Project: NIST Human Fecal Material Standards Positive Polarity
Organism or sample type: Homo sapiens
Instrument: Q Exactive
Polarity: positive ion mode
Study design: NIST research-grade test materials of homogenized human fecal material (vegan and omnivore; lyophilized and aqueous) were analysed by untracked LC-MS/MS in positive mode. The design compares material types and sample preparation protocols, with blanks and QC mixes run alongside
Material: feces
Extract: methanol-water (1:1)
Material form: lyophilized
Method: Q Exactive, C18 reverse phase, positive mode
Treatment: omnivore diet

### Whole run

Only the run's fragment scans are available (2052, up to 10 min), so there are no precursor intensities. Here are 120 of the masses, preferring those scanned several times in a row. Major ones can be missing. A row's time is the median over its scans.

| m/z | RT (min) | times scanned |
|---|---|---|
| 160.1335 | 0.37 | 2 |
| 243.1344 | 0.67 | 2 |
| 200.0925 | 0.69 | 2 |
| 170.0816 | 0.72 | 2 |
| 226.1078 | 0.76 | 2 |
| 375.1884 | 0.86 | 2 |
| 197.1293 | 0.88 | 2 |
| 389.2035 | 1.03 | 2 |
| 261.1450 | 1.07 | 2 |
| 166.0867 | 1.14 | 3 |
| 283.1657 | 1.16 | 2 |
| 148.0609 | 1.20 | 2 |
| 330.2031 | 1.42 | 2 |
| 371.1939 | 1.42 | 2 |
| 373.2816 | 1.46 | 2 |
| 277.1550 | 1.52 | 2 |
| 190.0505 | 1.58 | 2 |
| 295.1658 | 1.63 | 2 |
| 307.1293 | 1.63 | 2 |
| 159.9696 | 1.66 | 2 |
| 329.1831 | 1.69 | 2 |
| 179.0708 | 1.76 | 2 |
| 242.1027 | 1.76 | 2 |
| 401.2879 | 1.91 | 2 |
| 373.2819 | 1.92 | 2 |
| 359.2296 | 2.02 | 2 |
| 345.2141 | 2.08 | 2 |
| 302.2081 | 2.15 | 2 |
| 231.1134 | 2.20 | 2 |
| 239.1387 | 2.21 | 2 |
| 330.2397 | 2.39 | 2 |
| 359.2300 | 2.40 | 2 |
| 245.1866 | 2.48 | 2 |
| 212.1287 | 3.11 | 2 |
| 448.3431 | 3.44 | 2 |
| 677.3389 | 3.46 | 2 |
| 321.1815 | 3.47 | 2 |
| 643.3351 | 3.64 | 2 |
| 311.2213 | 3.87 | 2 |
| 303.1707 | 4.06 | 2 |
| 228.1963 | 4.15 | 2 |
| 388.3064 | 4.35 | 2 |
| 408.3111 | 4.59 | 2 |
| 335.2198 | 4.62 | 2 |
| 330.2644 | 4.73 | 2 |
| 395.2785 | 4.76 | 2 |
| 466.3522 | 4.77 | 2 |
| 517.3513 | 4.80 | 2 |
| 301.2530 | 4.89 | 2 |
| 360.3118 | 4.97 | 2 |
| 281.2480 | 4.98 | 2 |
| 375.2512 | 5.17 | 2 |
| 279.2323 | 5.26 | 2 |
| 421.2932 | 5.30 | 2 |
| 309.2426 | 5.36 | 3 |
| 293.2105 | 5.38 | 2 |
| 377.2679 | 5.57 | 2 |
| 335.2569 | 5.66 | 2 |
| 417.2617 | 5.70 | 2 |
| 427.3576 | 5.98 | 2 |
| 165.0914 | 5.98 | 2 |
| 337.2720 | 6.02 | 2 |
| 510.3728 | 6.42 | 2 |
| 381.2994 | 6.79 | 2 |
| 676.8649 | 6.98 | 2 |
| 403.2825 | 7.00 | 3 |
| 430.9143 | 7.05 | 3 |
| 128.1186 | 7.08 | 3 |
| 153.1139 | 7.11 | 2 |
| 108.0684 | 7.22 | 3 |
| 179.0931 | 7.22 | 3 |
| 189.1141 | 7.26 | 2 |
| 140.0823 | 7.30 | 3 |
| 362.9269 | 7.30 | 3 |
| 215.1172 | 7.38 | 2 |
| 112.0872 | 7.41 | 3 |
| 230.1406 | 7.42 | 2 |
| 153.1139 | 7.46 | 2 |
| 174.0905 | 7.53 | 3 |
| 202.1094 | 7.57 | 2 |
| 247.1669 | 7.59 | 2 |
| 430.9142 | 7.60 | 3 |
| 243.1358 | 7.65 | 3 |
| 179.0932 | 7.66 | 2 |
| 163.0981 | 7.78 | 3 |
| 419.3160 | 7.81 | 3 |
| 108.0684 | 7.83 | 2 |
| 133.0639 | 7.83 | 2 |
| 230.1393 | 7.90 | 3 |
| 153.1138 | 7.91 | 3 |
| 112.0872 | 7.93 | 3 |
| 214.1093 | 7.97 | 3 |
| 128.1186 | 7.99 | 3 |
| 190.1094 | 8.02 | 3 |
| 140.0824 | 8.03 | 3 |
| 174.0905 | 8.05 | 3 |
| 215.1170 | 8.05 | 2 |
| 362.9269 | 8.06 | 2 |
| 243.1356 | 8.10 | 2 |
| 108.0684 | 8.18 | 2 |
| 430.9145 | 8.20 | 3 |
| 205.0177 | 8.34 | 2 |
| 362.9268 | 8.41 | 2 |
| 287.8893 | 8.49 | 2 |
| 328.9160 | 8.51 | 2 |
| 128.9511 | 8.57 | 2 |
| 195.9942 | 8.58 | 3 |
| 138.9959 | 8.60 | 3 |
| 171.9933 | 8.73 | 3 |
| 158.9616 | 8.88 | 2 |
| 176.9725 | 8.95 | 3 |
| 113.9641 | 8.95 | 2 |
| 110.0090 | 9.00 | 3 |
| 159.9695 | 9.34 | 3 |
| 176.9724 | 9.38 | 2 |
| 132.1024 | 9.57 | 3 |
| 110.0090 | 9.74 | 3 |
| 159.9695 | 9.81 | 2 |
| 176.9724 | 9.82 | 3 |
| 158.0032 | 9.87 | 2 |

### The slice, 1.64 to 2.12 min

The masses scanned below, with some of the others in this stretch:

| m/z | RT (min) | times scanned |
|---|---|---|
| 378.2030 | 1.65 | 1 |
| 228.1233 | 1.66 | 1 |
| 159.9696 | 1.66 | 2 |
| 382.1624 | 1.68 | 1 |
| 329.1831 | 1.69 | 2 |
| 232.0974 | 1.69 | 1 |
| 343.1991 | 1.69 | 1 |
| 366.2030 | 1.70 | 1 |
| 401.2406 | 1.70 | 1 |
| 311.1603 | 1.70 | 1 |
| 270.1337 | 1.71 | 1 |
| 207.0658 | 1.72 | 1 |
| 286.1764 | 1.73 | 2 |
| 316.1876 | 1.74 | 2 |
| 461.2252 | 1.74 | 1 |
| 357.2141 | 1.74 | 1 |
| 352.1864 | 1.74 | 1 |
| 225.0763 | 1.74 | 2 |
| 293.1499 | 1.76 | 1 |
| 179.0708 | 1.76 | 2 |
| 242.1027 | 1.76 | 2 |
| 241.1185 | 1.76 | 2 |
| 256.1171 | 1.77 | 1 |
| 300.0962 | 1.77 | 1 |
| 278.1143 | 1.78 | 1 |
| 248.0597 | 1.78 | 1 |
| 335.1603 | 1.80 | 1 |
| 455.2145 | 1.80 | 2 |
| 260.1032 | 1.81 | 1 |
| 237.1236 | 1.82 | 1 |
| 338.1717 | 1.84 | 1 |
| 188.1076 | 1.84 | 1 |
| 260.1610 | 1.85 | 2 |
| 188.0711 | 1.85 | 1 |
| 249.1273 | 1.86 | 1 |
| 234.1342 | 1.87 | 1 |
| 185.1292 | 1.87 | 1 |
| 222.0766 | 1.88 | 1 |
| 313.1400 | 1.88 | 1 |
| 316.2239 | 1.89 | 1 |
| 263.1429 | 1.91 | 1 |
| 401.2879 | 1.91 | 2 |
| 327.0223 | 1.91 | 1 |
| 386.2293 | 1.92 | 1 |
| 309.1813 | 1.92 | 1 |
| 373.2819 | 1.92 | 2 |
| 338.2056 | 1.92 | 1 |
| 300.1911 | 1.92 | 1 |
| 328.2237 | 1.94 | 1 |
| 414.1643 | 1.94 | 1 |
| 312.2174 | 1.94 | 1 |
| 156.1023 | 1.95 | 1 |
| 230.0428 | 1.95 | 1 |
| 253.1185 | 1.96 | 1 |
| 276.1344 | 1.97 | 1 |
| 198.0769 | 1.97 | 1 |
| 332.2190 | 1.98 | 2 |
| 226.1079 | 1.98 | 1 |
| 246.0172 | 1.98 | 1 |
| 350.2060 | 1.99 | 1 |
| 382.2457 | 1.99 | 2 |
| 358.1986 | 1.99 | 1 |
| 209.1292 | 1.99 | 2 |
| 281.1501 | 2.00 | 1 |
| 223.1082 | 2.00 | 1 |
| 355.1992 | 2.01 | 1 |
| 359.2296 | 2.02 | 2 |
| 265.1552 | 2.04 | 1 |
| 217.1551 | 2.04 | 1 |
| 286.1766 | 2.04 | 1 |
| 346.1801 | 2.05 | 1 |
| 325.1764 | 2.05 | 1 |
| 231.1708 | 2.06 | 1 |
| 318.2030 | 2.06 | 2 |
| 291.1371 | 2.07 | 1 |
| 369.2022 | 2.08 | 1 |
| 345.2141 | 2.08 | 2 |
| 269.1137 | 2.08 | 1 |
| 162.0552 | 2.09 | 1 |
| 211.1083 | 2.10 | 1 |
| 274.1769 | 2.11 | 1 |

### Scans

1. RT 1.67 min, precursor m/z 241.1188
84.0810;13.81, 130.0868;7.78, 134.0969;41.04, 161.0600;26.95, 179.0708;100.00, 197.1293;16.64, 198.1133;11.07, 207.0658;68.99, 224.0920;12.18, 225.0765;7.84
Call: Assigned ions: 197.1293 C10H17N2O2+, 179.0708 C10H11O3+, 161.0600 C10H9O2+, 134.0969 C9H12N+. Tentative composition C11H17N2O4+. Confidence 0.89.

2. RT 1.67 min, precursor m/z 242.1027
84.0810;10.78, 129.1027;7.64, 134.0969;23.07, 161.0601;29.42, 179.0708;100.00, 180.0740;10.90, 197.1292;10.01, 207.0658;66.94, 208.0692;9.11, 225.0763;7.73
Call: Peaks explained: 225.0763 C11H13O5+, 207.0658 C11H11O4+, 179.0708 C10H11O3+, 161.0601 C10H9O2+. The ion is C11H16NO5+. Confidence 1.00.

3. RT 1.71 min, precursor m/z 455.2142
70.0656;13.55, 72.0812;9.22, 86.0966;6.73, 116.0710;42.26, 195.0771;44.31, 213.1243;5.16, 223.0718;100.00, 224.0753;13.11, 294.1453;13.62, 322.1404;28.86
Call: Small ions: 116.0710 C5H10NO2+, 86.0966 C5H12N+, 72.0812 C4H10N+, 70.0656 C4H8N+. Tentative formulas, best first: C20H31N4O8+ 0.43.

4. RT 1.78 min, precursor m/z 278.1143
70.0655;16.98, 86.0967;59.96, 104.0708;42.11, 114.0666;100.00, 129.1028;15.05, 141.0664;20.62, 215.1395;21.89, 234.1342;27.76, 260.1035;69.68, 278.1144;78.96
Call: Peaks explained: 260.1035 C13H14N3O3+, 114.0666 C4H8N3O+, 104.0708 C4H10NO2+, 86.0967 C5H12N+. The ion is C13H16N3O4+. Confidence 0.92.

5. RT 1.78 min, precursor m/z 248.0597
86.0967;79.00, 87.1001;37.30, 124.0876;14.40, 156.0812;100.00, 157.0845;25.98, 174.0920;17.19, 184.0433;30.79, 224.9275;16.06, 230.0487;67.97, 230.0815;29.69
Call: Likely calcium adduct ion: CaC11H14NO3+. Confidence 0.51.

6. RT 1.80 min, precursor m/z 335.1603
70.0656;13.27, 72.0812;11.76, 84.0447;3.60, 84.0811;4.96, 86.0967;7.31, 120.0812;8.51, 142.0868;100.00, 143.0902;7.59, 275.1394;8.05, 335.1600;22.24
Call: Assigned product ions: 142.0868 C7H12NO2+, 70.0656 C4H8N+. C17H23N2O5+; most likely C17H22N2O5 as [M+H]+. No structure assigned. Confidence 0.92. Class: Carboxylic acids and derivatives.

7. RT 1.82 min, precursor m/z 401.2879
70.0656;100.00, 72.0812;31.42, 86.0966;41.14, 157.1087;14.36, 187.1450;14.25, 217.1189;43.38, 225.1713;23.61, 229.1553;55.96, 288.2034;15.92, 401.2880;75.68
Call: Assigned product ions: 229.1553 C11H21N2O3+, 217.1189 C9H17N2O4+, 70.0656 C4H8N+. [M+H]+ of C18H36N6O4; a weak lead is Arg-Ile-Ile, CCC(C)C(NC(=O)C(NC(=O)C(N)CCCN=C(N)N)C(C)CC)C(=O)O or something close to it. Confidence 0.52.
Structure candidates for C18H36N6O4 [M+H]+, most likely first:
- Arg-Ile-Ile, CCC(C)C(NC(=O)C(NC(=O)C(N)CCCN=C(N)N)C(C)CC)C(=O)O 0.12
- Arg-Leu-Ile, CCC(C)C(NC(=O)C(CC(C)C)NC(=O)C(N)CCCN=C(N)N)C(=O)O 0.05
- Arg-Leu-Leu, CC(C)CC(NC(=O)C(CC(C)C)NC(=O)C(N)CCCN=C(N)N)C(=O)O 0.04
- Arg-Ile-Leu, CCC(C)C(NC(=O)C(N)CCCN=C(N)N)C(=O)NC(CC(C)C)C(=O)O 0.04
- not listed 0.75

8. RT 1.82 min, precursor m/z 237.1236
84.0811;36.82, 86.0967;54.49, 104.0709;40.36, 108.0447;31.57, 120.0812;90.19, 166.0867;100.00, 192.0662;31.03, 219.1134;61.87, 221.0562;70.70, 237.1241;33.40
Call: C12H17N2O3+; most likely C12H16N2O3 as [M+H]+. No structure assigned. Confidence 0.95.

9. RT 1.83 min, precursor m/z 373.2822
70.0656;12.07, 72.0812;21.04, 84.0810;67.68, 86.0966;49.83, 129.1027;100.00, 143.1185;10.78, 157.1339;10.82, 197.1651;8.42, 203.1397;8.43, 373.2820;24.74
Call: Fragments: 129.1027 C6H13N2O+, 86.0966 C5H12N+, 84.0810 C5H10N+. [M+H]+ of C18H36N4O4; a weak lead is Lys-Ile-Leu, CCC(C)C(NC(=O)C(N)CCCCN)C(=O)NC(CC(C)C)C(=O)O or something close to it. Confidence 0.52. Class: Polypeptides.

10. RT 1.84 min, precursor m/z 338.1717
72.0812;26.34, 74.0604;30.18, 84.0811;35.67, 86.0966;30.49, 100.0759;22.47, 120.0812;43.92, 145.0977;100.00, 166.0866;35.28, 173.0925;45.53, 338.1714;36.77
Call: Assigned product ions: 173.0925 C7H13N2O3+, 145.0977 C6H13N2O2+, 120.0812 C8H10N+. [M+H]+ of C16H23N3O5; a weak lead is Thr-Ala-Phe, CC(NC(=O)C(N)C(C)O)C(=O)NC(Cc1ccccc1)C(=O)O or something close to it. Confidence 0.52.
Structure candidates for C16H23N3O5 [M+H]+, most likely first:
- Thr-Ala-Phe, CC(NC(=O)C(N)C(C)O)C(=O)NC(Cc1ccccc1)C(=O)O 0.27
- Ala-Thr-Phe, CC(N)C(=O)NC(C(=O)NC(Cc1ccccc1)C(=O)O)C(C)O 0.05
- not listed 0.68

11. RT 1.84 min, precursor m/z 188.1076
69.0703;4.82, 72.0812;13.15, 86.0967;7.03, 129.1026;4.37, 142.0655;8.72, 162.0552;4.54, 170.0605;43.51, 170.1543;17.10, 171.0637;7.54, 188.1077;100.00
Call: Neutral losses: C2H6O to 142.0655. Tentative composition C12H14NO+. This spectrum alone may not be enough to confirm it.

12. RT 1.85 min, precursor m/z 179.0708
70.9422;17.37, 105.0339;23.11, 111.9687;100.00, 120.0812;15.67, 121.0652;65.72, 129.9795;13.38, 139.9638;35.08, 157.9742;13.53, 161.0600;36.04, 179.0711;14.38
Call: Neutral losses: H2O to 161.0600. Small ions: 121.0652 C8H9O+.

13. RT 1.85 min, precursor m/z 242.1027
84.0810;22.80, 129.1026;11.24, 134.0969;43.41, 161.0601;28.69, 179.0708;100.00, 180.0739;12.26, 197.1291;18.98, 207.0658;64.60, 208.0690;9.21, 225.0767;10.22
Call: Peaks explained: 207.0658 C11H11O4+, 179.0708 C10H11O3+, 161.0601 C10H9O2+. The ion is C11H16NO5+. Confidence 1.00.

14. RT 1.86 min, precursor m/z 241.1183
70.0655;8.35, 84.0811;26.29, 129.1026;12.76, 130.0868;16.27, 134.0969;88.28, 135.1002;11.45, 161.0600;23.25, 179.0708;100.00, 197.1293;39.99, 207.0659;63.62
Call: Neutral losses: CO2 to 197.1293. Fragment formulas: 197.1293 C10H17N2O2+, 179.0708 C10H11O3+, 161.0600 C10H9O2+, 134.0969 C9H12N+, 130.0868 C6H12NO2+, 84.0811 C5H10N+. Tentative composition C11H17N2O4+. Confidence 0.89.

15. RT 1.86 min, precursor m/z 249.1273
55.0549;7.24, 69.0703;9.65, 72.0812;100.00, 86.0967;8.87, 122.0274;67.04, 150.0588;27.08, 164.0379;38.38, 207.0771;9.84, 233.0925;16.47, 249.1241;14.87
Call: Fragment formulas: 164.0379 C5H10NO3S+, 150.0588 C5H12NO2S+, 122.0274 C3H8NO2S+, 86.0967 C5H12N+, 72.0812 C4H10N+, 69.0703 C5H9+. C10H21N2O3S+; most likely C10H20N2O3S as [M+H]+. No structure assigned. Confidence 0.98. Class: Carboxylic acids and derivatives.
Structure candidates for C10H20N2O3S [M+H]+, most likely first:
- CSCCC(NC(=O)C(N)C(C)C)C(=O)O 0.28
- not listed 0.72

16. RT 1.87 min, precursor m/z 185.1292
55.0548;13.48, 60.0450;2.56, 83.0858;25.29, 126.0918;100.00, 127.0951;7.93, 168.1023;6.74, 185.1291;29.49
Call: The ion is C9H17N2O2+. Confidence 0.94.

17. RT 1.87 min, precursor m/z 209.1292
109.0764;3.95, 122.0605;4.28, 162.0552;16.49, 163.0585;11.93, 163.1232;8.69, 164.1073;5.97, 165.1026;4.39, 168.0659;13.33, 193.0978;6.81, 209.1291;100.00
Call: Neutral losses: CH3NO to 164.1073, CH2O2 to 163.1232. Assigned product ions: 193.0978 C10H13N2O2+, 165.1026 C9H13N2O+, 164.1073 C10H14NO+, 163.1232 C10H15N2+, 122.0605 C7H8NO+, 109.0764 C6H9N2+. Tentative composition C11H17N2O2+.

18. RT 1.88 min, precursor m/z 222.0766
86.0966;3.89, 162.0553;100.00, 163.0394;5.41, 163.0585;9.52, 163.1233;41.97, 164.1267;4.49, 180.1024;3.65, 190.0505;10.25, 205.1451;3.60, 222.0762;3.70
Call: Neutral losses: CH4O to 190.0505, C2H4O2 to 162.0553. Assigned product ions: 190.0505 C10H8NO3+, 163.0394 C9H7O3+, 162.0553 C9H8NO2+. C11H12NO4+; most likely C11H11NO4 as [M+H]+. No structure assigned. Confidence 0.76.

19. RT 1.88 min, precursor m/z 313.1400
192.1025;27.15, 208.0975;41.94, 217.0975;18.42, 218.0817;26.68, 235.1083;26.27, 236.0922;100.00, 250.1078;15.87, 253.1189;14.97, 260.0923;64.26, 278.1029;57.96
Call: Assigned ions: 278.1029 C14H16NO5+, 260.0923 C14H14NO4+, 236.0922 C12H14NO4+, 218.0817 C12H12NO3+, 208.0975 C11H14NO3+, 192.1025 C11H14NO2+. C14H21N2O6+; most likely C14H20N2O6 as [M+H]+. No structure assigned. Confidence 0.83.

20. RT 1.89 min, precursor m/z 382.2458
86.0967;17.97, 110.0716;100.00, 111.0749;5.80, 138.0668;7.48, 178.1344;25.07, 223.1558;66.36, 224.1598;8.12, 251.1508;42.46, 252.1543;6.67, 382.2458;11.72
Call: Assigned ions: 251.1508 C12H19N4O2+, 223.1558 C11H19N4O+, 178.1344 C10H16N3+, 138.0668 C6H8N3O+, 110.0716 C5H8N3+, 86.0967 C5H12N+. C18H32N5O4+; most likely C18H31N5O4 as [M+H]+. No structure assigned. Confidence 1.00. Class: Polypeptides.
Structure candidates for C18H31N5O4 [M+H]+, most likely first:
- CC(C)CC(NC(=O)C(CC(C)C)NC(=O)C(N)Cc1cnc[nH]1)C(=O)O 0.16
- CCC(C)C(NC(=O)C(CC(C)C)NC(=O)C(N)Cc1cnc[nH]1)C(=O)O 0.08
- CCC(C)C(NC(=O)C(NC(=O)C(N)Cc1cnc[nH]1)C(C)CC)C(=O)O 0.08
- CCC(C)C(NC(=O)C(N)Cc1cnc[nH]1)C(=O)NC(CC(C)C)C(=O)O 0.06
- not listed 0.62

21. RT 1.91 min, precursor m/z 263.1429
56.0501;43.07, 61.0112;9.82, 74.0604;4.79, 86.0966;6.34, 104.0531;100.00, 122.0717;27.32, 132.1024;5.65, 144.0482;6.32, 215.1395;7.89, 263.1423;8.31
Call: Assigned product ions: 104.0531 C4H10NS+, 56.0501 C3H6N+. C11H23N2O3S+; most likely C11H22N2O3S as [M+H]+. No structure assigned. Confidence 0.97.

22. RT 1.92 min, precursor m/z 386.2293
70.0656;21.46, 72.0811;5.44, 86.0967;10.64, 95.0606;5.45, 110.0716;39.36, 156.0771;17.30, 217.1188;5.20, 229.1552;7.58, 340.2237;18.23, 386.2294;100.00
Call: Assigned ions: 340.2237 C17H30N3O4+, 110.0716 C5H8N3+, 70.0656 C4H8N+. Tentative composition C18H32N3O6+. Confidence 0.74.

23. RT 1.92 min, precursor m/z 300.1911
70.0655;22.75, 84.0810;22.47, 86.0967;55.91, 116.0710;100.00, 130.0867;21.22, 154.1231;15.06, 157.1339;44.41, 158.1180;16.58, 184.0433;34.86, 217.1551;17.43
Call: Fragments: 157.1339 C8H17N2O+, 116.0710 C5H10NO2+, 86.0967 C5H12N+, 70.0655 C4H8N+. C14H26N3O4+; most likely C14H25N3O4 as [M+H]+. No structure assigned. Confidence 0.91. Class: Carboxylic acids and derivatives.
Structure candidates for C14H25N3O4 [M+H]+, most likely first:
- Ala-Ile-Pro, CCC(C)C(NC(=O)C(C)N)C(=O)N1CCCC1C(=O)O 0.50
- Ala-Leu-Pro, CC(C)CC(NC(=O)C(C)N)C(=O)N1CCCC1C(=O)O 0.04
- Leu-Ala-Pro, CC(C)CC(N)C(=O)NC(C)C(=O)N1CCCC1C(=O)O 0.03
- not listed 0.43

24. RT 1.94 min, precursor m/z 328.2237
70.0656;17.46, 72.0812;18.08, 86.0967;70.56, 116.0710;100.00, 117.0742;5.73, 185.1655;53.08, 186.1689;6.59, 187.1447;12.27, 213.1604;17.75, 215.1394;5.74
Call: Assigned product ions: 116.0710 C5H10NO2+, 86.0967 C5H12N+. C16H30N3O4+; most likely C16H29N3O4 as [M+H]+. No structure assigned. Confidence 0.98. Class: Carboxylic acids and derivatives.
Structure candidates for C16H29N3O4 [M+H]+, most likely first:
- Ile-Val-Pro, CCC(C)C(N)C(=O)NC(C(=O)N1CCCC1C(=O)O)C(C)C 0.10
- Val-Ile-Pro, CCC(C)C(NC(=O)C(N)C(C)C)C(=O)N1CCCC1C(=O)O 0.08
- Leu-Val-Pro, CC(C)CC(N)C(=O)NC(C(=O)N1CCCC1C(=O)O)C(C)C 0.06
- Val-Leu-Pro, CC(C)CC(NC(=O)C(N)C(C)C)C(=O)N1CCCC1C(=O)O 0.04
- not listed 0.72

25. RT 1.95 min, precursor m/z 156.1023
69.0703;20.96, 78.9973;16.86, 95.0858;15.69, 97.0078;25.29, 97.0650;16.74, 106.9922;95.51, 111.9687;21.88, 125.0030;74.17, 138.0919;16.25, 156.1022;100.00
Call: Neutral losses: H2O to 138.0919. Fragments: 97.0650 C6H9O+, 69.0703 C5H9+. C8H14NO2+; most likely C8H13NO2 as [M+H]+. No structure assigned. Some main peaks are unassigned, so the spectrum may be mixed.

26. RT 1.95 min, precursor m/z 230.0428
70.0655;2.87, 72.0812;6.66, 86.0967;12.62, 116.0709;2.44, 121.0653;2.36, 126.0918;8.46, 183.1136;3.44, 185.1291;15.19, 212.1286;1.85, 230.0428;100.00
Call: Tentative composition C10H9NNaO4+. This ion alone may not settle the call.

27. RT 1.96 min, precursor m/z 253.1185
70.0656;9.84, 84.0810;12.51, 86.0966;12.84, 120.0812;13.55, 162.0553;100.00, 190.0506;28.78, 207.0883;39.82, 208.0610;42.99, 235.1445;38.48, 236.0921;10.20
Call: Fragment formulas: 208.0610 C10H10NO4+, 190.0506 C10H8NO3+, 162.0553 C9H8NO2+, 120.0812 C8H10N+. The ion is C12H17N2O4+. Confidence 1.00.

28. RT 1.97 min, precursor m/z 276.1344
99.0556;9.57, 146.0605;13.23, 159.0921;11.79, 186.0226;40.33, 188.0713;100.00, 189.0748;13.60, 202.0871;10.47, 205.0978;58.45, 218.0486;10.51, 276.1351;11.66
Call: Peaks explained: 205.0978 C11H13N2O2+, 188.0713 C11H10NO2+, 159.0921 C10H11N2+, 146.0605 C9H8NO+. [M+H]+ of C14H17N3O3; a weak lead is Alanyl-tryptophan, CC(N)C(=O)NC(Cc1c[nH]c2ccccc12)C(=O)O or something close to it. Confidence 0.70. Class: Carboxylic acids and derivatives.

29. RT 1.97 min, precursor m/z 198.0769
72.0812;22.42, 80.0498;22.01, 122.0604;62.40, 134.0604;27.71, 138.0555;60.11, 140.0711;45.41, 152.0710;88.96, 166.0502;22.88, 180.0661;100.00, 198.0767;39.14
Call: Neutral losses: H2O to 180.0661, CH2O2 to 152.0710, C2H4O2 to 138.0555, CH2O2 + H2O to 134.0604. Tentative composition C9H12NO4+. Possibly formed in the source. Confidence 0.70.

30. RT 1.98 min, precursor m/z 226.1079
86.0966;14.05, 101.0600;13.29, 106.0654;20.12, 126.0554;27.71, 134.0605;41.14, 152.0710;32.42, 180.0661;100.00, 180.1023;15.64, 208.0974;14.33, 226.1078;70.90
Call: Fragments: 180.0661 C9H10NO3+, 152.0710 C8H10NO2+, 134.0605 C8H8NO+, 126.0554 C6H8NO2+. The ion is C11H16NO4+. Confidence 1.00.

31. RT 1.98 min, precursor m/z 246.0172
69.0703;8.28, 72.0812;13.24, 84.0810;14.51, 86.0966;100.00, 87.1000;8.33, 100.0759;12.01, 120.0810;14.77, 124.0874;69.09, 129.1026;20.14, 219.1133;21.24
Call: No confident match or formula.

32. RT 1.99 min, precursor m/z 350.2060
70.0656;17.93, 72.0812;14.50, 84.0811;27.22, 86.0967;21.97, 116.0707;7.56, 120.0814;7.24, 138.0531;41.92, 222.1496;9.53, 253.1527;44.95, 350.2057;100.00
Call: Comes out with scan 24, and the two masses fit one molecule, C16H29N3O4, as [M+H]+ there and [M+Na]+ here. So this ion is probably C16H29N3NaO4+.

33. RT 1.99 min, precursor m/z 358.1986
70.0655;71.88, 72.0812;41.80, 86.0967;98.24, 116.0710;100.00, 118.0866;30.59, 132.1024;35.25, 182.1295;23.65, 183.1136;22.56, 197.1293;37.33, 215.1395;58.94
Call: C16H28N3O6+; most likely C16H27N3O6 as [M+H]+. No structure assigned. Confidence 0.95. Class: Carboxylic acids and derivatives.
Structure candidates for C16H27N3O6 [M+H]+, most likely first:
- Glu-Leu-Pro, CC(C)CC(NC(=O)C(N)CCC(=O)O)C(=O)N1CCCC1C(=O)O 0.09
- Ile-Glu-Pro, CCC(C)C(N)C(=O)NC(CCC(=O)O)C(=O)N1CCCC1C(=O)O 0.05
- Leu-Glu-Pro, CC(C)CC(N)C(=O)NC(CCC(=O)O)C(=O)N1CCCC1C(=O)O 0.04
- Glu-Ile-Pro, CCC(C)C(NC(=O)C(N)CCC(=O)O)C(=O)N1CCCC1C(=O)O 0.03
- not listed 0.79

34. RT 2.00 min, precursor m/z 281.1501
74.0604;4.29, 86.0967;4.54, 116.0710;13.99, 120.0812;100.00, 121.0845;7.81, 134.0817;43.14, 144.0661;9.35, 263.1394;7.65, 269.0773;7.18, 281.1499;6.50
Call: Assigned product ions: 134.0817 C5H12NO3+, 120.0812 C8H10N+. C14H21N2O4+; most likely C14H20N2O4 as [M+H]+. No structure assigned. Confidence 0.99. Class: Carboxylic acids and derivatives.
Structure candidates for C14H20N2O4 [M+H]+, most likely first:
- COC(=O)C(NC(=O)C(N)Cc1ccccc1)C(C)O (in silico) 0.21
- not listed 0.79

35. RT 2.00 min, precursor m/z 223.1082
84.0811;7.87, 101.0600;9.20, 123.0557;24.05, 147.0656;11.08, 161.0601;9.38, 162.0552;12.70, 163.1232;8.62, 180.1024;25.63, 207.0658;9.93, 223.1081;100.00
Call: C11H15N2O3+; most likely C11H15N2O3 as [M]+. No structure assigned. Confidence 0.85.
Structure candidates for C11H15N2O3 [M]+, most likely first:
- 5-(3-carbamoylpyridin-1-ium-1-yl)pentanoic acid, NC(=O)c1ccc[n+](CCCCC(=O)O)c1 0.49
- 5-(4-carbamoylpyridin-1-ium-1-yl)pentanoic acid, NC(=O)c1cc[n+](CCCCC(=O)O)cc1 0.07
- not listed 0.44

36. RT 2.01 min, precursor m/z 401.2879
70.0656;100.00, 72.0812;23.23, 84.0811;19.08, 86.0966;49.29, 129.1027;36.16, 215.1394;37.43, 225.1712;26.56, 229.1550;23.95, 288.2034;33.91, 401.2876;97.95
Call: Fragment formulas: 288.2034 C12H26N5O3+, 225.1712 C11H21N4O+, 215.1394 C10H19N2O3+, 129.1027 C6H13N2O+, 86.0966 C5H12N+, 70.0656 C4H8N+. [M+H]+ of C18H36N6O4: isoleucylleucylarginine, CCC(C)C(N)C(=O)NC(CC(C)C)C(=O)NC(CCCN=C(N)N)C(=O)O, or an isomer much like it. Confidence 0.91.

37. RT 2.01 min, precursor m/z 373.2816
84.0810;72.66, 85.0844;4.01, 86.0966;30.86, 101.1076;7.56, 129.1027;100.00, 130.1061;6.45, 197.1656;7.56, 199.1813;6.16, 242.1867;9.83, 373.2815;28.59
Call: Fragment formulas: 242.1867 C12H24N3O2+, 129.1027 C6H13N2O+, 86.0966 C5H12N+, 84.0810 C5H10N+. [M+H]+ of C18H36N4O4; a weak lead is Lys-Ile-Leu, CCC(C)C(NC(=O)C(N)CCCCN)C(=O)NC(CC(C)C)C(=O)O or something close to it. Confidence 0.52.

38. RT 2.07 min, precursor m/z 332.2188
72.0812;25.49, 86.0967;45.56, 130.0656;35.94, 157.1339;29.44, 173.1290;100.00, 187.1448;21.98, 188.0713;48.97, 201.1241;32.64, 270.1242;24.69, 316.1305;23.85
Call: Fragment formulas: 201.1241 C9H17N2O3+, 173.1290 C8H17N2O2+, 157.1339 C8H17N2O+, 130.0656 C9H8N+, 86.0967 C5H12N+, 72.0812 C4H10N+. C15H30N3O5+; most likely C15H29N3O5 as [M+H]+. No structure assigned. Confidence 0.97.

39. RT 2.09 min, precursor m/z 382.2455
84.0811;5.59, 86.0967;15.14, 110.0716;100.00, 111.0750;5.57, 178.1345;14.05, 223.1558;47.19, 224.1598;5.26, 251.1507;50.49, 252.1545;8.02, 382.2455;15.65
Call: Assigned product ions: 251.1507 C12H19N4O2+, 223.1558 C11H19N4O+, 178.1345 C10H16N3+, 110.0716 C5H8N3+, 86.0967 C5H12N+, 84.0811 C5H10N+. C18H32N5O4+; most likely C18H31N5O4 as [M+H]+. No structure assigned. Confidence 0.99.
Structure candidates for C18H31N5O4 [M+H]+, most likely first:
- CC(C)CC(NC(=O)C(CC(C)C)NC(=O)C(N)Cc1cnc[nH]1)C(=O)O 0.16
- CCC(C)C(NC(=O)C(CC(C)C)NC(=O)C(N)Cc1cnc[nH]1)C(=O)O 0.08
- CCC(C)C(NC(=O)C(NC(=O)C(N)Cc1cnc[nH]1)C(C)CC)C(=O)O 0.08
- CCC(C)C(NC(=O)C(N)Cc1cnc[nH]1)C(=O)NC(CC(C)C)C(=O)O 0.06
- not listed 0.62

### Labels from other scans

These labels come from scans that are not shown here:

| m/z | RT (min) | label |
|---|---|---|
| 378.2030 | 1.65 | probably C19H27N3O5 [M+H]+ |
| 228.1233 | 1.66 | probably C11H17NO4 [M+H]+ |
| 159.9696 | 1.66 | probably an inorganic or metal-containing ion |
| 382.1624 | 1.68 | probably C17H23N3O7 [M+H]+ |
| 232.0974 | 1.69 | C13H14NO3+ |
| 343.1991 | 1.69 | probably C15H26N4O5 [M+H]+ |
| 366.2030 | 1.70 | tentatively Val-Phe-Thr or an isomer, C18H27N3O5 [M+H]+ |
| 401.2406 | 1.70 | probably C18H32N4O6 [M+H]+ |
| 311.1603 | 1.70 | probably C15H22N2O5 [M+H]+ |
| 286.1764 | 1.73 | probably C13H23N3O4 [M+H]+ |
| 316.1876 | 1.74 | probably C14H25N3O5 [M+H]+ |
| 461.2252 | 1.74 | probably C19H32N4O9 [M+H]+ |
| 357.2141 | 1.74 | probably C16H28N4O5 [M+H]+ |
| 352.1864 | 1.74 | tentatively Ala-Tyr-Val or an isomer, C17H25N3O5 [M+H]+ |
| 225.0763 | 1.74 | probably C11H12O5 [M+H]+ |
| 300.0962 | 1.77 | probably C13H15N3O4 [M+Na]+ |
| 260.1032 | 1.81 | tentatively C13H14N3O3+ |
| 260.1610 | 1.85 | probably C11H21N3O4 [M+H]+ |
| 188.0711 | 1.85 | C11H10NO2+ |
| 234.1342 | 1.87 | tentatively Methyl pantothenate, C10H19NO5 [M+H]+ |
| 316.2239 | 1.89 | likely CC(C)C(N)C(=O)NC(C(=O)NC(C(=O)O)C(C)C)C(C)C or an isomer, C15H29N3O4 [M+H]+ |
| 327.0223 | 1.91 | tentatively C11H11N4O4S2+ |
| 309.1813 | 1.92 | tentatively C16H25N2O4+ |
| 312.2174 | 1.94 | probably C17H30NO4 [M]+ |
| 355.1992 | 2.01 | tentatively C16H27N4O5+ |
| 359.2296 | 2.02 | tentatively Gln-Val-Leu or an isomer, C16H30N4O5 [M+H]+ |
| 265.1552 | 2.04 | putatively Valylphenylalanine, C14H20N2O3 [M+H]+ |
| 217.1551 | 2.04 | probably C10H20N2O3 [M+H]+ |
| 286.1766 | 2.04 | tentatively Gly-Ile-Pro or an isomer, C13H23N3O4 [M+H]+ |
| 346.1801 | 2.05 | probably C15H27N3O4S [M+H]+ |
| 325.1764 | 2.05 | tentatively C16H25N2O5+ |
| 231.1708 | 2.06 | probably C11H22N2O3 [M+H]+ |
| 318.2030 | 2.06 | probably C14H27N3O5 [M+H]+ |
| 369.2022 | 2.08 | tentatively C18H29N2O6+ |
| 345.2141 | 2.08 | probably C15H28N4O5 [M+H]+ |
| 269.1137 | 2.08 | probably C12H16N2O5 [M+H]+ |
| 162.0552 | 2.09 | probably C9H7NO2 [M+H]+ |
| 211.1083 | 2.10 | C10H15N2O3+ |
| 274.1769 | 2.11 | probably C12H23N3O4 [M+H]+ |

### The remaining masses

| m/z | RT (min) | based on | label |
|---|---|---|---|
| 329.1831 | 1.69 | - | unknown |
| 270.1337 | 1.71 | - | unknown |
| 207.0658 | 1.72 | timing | probably [M+H-H2O]+ of the molecule that gives 225.0763 (C11H12O5) |
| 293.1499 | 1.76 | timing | probably [M+H-H2O]+ of the molecule that gives 311.1603 (C15H22N2O5) |
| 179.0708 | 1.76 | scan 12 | unknown |
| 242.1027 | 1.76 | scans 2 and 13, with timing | probably [M+NH4]+ of the molecule that gives 225.0763 (C11H12O5) |
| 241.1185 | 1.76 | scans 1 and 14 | tentatively C11H17N2O4+ |
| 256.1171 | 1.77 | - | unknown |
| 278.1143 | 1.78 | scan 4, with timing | probably [M+H]+ of the molecule that gives 300.0962 (C13H15N3O4) |
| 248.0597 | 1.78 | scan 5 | probably a calcium adduct ion |
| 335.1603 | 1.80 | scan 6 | probably C17H22N2O5 [M+H]+ |
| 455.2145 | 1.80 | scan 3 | unknown |
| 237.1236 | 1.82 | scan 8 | probably C12H16N2O3 [M+H]+ |
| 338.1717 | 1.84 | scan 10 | tentatively Thr-Ala-Phe or an isomer, C16H23N3O5 [M+H]+ |
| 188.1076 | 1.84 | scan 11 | tentatively C12H14NO+ |
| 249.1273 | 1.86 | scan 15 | probably C10H20N2O3S [M+H]+ |
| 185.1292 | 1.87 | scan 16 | C9H17N2O2+ |
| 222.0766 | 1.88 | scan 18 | probably C11H11NO4 [M+H]+ |
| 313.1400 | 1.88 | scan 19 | probably C14H20N2O6 [M+H]+ |
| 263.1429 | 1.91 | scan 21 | probably C11H22N2O3S [M+H]+ |
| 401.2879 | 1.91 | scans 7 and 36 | isoleucylleucylarginine or an isomer, C18H36N6O4 [M+H]+ |
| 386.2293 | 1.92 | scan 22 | tentatively C18H32N3O6+ |
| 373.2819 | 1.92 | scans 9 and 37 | tentatively Lys-Ile-Leu or an isomer, C18H36N4O4 [M+H]+ |
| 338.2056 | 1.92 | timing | probably [M+Na]+ of the molecule that gives 316.2239 (likely CC(C)C(N)C(=O)NC(C(=O)NC(C(=O)O)C(C)C)C(C)C or an isomer) |
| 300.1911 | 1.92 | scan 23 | probably C14H25N3O4 [M+H]+ |
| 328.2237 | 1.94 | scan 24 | probably C16H29N3O4 [M+H]+ |
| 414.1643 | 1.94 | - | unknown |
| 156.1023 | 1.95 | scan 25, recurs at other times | probably C8H13NO2 [M+H]+ (the spectrum may be mixed) (perhaps background, or a peak's tail) |
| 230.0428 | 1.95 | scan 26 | tentatively C10H9NNaO4+ |
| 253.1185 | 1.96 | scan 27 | C12H17N2O4+ |
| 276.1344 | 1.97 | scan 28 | tentatively Alanyl-tryptophan or an isomer, C14H17N3O3 [M+H]+ |
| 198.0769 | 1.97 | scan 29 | tentatively C9H12NO4+ |
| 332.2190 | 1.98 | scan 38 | probably C15H29N3O5 [M+H]+ |
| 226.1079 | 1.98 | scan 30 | C11H16NO4+ |
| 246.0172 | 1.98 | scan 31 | unknown |
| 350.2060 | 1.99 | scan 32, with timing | probably [M+Na]+ of the molecule that gives 328.2237 (C16H29N3O4) |
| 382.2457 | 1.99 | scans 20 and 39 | probably C18H31N5O4 [M+H]+ |
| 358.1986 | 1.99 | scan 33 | probably C16H27N3O6 [M+H]+ |
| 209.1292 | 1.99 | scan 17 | tentatively C11H17N2O2+ |
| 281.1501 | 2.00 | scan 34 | probably C14H20N2O4 [M+H]+ |
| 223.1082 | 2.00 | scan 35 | probably C11H15N2O3 [M]+ |
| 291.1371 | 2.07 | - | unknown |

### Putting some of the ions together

- At 1.70 min, 2 masses probably come from one molecule, C15H22N2O5: 311.1603 [M+H]+ and 293.1499 [M+H-H2O]+.
- At 1.74 min, 3 masses probably come from one molecule, C11H12O5: 225.0763 [M+H]+, 242.1027 [M+NH4]+ and 207.0658 [M+H-H2O]+.
- At 1.77 min, 2 masses probably come from one molecule, C13H15N3O4: 300.0962 [M+Na]+ and 278.1143 [M+H]+.
- At 1.89 min, 2 masses probably come from one molecule, likely CC(C)C(N)C(=O)NC(C(=O)NC(C(=O)O)C(C)C)C(C)C or an isomer (C15H29N3O4): 316.2239 [M+H]+ and 338.2056 [M+Na]+.
- At 1.94 min, 2 masses probably come from one molecule, C16H29N3O4: 328.2237 [M+H]+ and 350.2060 [M+Na]+.